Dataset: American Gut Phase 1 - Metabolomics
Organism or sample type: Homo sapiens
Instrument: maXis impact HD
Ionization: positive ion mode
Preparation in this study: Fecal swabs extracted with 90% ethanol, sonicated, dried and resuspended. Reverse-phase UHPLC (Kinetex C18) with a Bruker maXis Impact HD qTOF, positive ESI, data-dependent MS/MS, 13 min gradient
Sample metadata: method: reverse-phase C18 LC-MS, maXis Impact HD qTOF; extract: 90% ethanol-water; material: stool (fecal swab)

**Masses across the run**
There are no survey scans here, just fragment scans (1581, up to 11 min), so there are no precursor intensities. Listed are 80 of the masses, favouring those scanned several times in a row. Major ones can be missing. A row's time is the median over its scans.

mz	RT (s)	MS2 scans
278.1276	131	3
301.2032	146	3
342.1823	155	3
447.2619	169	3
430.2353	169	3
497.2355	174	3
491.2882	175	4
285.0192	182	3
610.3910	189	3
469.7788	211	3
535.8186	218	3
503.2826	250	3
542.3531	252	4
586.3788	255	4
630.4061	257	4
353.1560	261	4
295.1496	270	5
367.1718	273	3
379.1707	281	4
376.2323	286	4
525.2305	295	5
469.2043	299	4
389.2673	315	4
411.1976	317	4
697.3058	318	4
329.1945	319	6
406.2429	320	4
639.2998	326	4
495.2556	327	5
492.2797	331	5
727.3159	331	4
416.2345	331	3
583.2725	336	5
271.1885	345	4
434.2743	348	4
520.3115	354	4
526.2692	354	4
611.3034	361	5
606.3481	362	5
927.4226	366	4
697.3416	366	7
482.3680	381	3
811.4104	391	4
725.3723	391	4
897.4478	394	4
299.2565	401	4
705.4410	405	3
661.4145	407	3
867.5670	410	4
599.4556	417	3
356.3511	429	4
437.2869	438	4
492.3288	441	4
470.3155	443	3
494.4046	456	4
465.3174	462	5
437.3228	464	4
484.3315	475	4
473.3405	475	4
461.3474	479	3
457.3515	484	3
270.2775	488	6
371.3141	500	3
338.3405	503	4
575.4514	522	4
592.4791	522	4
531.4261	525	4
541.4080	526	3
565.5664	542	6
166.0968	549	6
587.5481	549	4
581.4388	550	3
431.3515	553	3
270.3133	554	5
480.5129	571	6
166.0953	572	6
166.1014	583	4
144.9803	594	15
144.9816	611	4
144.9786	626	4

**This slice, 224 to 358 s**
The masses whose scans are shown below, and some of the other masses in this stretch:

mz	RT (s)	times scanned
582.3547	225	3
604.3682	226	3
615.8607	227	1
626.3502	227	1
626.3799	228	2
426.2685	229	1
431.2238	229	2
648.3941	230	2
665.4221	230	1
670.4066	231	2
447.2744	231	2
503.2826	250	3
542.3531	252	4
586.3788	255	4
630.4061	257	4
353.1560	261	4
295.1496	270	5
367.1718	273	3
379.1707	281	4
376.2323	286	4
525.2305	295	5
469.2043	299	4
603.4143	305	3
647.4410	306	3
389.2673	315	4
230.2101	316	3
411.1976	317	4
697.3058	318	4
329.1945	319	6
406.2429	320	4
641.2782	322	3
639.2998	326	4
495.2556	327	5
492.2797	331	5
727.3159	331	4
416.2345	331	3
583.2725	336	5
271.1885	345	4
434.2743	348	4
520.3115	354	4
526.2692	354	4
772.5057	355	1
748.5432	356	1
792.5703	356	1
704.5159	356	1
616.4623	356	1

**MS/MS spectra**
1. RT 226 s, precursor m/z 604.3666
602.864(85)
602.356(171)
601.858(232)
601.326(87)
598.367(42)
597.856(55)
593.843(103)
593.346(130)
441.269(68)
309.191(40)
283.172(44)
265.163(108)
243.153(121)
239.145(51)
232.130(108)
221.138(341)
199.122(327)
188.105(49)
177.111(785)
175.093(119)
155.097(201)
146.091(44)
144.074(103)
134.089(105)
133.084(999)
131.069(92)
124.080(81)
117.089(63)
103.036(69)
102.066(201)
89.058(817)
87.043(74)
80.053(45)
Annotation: Best ion formula, uncertain: C30H54NO11+. A better scan would help confirm this. Some main peaks are unassigned, so the spectrum may be mixed.

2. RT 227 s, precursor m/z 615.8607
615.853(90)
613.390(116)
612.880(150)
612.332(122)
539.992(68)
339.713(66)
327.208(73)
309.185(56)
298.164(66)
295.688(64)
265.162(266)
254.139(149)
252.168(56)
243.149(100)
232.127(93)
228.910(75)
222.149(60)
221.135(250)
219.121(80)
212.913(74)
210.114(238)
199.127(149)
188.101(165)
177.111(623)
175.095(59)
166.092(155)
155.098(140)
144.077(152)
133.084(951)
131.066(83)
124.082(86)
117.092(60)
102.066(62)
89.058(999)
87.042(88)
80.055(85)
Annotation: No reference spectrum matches. No formula scored well. Fragments with one fitting formula: 117.092 C6H13O2+, 102.066 C3H8N3O+.

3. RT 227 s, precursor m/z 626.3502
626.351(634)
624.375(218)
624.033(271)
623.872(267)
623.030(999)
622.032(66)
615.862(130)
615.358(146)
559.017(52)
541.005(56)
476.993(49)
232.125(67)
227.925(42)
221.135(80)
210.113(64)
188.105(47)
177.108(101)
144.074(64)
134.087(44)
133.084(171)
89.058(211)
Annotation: Best ion formula, uncertain: C32H52NO11+. A better scan would help confirm this. Some main peaks are unassigned, so the spectrum may be mixed.

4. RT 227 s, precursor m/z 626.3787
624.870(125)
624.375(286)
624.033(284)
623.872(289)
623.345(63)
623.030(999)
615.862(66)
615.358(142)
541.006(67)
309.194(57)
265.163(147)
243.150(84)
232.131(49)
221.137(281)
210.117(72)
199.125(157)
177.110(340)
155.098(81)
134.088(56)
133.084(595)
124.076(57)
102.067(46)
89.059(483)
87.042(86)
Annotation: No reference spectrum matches. No formula scored well. Fragments with one fitting formula: 124.076 C7H10NO+, 89.059 C4H9O2+. Often a marker: 89.059 (polyethylene glycol unit); isomers are possible.

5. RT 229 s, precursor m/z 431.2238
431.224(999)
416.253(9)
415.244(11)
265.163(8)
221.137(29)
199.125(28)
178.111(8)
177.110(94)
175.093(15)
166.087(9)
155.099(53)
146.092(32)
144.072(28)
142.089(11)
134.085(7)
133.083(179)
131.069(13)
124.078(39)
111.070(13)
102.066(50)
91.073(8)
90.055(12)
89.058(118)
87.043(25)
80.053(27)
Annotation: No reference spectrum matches. No formula scored well. Fragments with one fitting formula: 90.055 C3H8NO2+, 87.043 C4H7O2+.

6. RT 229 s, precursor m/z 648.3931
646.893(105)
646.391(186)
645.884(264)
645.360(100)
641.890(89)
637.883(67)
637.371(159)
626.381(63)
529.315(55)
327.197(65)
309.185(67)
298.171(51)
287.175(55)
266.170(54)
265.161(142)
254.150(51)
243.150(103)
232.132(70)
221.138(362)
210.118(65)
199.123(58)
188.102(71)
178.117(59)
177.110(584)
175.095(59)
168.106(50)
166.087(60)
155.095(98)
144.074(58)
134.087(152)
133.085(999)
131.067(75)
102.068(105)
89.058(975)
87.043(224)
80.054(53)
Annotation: Best ion formula, uncertain: C32H58NO12+. A better scan would help confirm this.

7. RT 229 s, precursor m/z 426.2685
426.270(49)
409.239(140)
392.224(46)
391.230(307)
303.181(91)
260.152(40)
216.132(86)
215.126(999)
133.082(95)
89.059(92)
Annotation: Best ion formula, uncertain: C19H40NO9+. The call may need more than this one scan. (p = 0.57).
Assigned peaks: 215.126 C11H19O4+; 391.230 C19H35O8+ (H2O + NH3 lost); 426.270 C19H40NO9+ (precursor)

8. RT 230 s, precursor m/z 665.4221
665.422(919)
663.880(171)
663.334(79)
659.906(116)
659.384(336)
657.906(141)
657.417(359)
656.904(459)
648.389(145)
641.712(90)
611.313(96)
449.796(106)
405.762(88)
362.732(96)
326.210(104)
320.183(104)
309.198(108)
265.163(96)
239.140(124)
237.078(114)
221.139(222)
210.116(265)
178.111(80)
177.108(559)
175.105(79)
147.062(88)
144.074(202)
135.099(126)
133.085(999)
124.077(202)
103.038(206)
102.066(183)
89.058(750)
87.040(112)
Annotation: Best ion formula, uncertain: C32H61N2O12+. This ion alone may not settle the call.

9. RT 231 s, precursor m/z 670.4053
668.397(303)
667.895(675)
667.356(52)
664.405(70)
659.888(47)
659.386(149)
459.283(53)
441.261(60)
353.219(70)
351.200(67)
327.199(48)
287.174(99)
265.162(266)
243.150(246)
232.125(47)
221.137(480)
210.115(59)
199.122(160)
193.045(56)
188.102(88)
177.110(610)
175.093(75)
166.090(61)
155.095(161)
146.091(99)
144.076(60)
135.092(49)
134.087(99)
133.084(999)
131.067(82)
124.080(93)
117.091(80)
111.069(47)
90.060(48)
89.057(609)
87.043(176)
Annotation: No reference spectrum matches. No formula scored well. Fragments with one fitting formula: 144.076 C5H10N3O2+, 87.043 C4H7O2+.

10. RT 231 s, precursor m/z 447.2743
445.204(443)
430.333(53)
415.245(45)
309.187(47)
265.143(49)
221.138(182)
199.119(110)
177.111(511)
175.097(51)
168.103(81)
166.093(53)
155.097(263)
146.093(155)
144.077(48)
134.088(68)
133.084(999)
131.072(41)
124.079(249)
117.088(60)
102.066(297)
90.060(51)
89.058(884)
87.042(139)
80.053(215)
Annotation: Best ion formula, uncertain: C26H39O6+. This ion alone may not settle the call. Some main peaks are unassigned, so the spectrum may be mixed.

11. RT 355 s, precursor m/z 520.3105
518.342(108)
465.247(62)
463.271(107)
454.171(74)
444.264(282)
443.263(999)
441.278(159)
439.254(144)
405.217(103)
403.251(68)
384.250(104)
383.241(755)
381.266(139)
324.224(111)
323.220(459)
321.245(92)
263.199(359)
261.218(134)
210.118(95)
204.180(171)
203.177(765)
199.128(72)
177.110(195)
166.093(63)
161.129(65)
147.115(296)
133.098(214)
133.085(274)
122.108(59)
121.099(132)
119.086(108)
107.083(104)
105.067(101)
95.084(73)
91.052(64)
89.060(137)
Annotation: The ion is C25H46NO10+. A better scan would help confirm this. (p = 0.93).
Assigned peaks: 89.060 C4H9O2+; 119.086 C9H11+; 263.199 C17H27O2+; 323.220 C19H31O4+; 383.241 C21H35O6+; 439.254 C20H39O10+ (C5H7N lost); 443.263 C23H39O8+ (C2H7NO2 lost)

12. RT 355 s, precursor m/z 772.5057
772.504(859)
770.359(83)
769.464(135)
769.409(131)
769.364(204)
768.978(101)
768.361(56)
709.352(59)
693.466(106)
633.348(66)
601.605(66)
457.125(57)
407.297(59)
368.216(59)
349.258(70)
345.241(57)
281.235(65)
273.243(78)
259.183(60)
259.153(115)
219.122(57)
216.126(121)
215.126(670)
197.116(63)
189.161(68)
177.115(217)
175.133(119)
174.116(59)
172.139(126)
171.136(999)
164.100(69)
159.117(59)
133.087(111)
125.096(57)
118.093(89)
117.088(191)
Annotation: Best ion formula, uncertain: C37H74NO15+. A better scan would help confirm this.

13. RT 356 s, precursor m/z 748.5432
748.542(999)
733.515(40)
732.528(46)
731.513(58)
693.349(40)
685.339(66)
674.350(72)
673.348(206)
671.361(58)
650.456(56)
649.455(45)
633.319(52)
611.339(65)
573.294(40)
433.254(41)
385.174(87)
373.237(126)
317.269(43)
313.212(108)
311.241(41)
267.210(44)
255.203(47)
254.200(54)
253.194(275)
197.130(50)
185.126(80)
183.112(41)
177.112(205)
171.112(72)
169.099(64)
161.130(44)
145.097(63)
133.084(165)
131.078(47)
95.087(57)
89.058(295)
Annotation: Best ion formula, uncertain: C36H78NO14+. A better scan would help confirm this.

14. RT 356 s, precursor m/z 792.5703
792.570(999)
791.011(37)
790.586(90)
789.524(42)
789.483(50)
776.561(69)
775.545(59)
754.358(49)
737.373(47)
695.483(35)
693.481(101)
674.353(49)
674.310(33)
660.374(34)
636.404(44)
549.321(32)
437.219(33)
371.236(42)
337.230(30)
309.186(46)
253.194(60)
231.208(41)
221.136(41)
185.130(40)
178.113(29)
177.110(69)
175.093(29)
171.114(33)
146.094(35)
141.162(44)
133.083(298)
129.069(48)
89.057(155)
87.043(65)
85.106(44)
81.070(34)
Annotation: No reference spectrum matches. No formula scored well. Losses from the precursor: NH3 to 775.545. Fragments with one fitting formula: 87.043 C4H7O2+, 81.070 C6H9+.

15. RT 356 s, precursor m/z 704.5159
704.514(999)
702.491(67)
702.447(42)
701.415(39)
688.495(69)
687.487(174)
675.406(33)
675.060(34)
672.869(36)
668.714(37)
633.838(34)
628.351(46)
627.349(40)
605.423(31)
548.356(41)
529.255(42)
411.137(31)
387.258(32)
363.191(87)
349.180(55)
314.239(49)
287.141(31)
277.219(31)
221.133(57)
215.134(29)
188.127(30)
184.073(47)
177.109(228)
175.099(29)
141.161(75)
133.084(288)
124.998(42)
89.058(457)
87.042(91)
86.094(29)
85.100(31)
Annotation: Best ion formula, uncertain: C34H74NO13+. A better scan would help confirm this.

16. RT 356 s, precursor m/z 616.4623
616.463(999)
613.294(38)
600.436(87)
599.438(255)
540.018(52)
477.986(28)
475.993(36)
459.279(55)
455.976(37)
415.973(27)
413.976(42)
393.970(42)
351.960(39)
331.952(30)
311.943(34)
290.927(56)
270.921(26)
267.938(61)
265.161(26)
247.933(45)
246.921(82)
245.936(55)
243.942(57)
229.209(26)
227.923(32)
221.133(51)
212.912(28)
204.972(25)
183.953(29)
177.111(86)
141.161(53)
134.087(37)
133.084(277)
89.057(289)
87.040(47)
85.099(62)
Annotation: Best ion formula, uncertain: C30H66NO11+. A better scan would help confirm this.

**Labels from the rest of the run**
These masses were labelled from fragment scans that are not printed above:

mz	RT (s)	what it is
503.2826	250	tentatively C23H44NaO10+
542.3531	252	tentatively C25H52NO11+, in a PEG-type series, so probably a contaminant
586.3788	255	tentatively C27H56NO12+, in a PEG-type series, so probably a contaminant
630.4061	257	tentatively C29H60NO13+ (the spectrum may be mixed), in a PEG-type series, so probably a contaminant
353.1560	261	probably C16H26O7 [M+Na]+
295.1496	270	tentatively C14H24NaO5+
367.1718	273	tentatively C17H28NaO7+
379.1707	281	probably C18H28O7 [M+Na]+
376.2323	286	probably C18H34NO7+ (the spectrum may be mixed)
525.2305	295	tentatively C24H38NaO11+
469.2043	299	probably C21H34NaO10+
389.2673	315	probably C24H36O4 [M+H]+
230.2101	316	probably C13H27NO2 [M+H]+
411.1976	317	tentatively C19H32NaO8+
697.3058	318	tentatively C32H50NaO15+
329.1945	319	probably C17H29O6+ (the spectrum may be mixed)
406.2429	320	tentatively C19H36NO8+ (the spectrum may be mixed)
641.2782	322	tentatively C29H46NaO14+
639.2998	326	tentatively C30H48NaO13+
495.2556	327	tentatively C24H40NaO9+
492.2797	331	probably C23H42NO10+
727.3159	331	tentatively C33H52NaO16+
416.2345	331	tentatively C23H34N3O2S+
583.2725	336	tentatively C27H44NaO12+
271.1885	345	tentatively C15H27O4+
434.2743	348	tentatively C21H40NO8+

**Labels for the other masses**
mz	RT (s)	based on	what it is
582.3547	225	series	likely an ethoxylated polymer, in a series 44.026 Da apart in neutral mass
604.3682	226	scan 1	tentatively C30H54NO11+ (the spectrum may be mixed), in a PEG-type series, so probably a contaminant
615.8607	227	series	likely an ethoxylated polymer, in a series 44.026 Da apart in neutral mass
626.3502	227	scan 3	tentatively C32H52NO11+ (the spectrum may be mixed)
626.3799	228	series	likely an ethoxylated polymer, in a series 44.026 Da apart in neutral mass
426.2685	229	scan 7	tentatively C19H40NO9+
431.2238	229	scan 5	unknown
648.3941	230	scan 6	tentatively C32H58NO12+, in a PEG-type series, so probably a contaminant
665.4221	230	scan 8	tentatively C32H61N2O12+
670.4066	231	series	likely an ethoxylated polymer, in a series 44.026 Da apart in neutral mass
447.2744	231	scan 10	tentatively C26H39O6+ (the spectrum may be mixed), in a PEG-type series, so probably a contaminant
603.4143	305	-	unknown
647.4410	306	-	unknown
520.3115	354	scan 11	probably C25H46NO10+
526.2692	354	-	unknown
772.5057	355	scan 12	tentatively C37H74NO15+
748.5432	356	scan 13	tentatively C36H78NO14+
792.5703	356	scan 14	unknown
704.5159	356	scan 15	tentatively C34H74NO13+
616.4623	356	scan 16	tentatively C30H66NO11+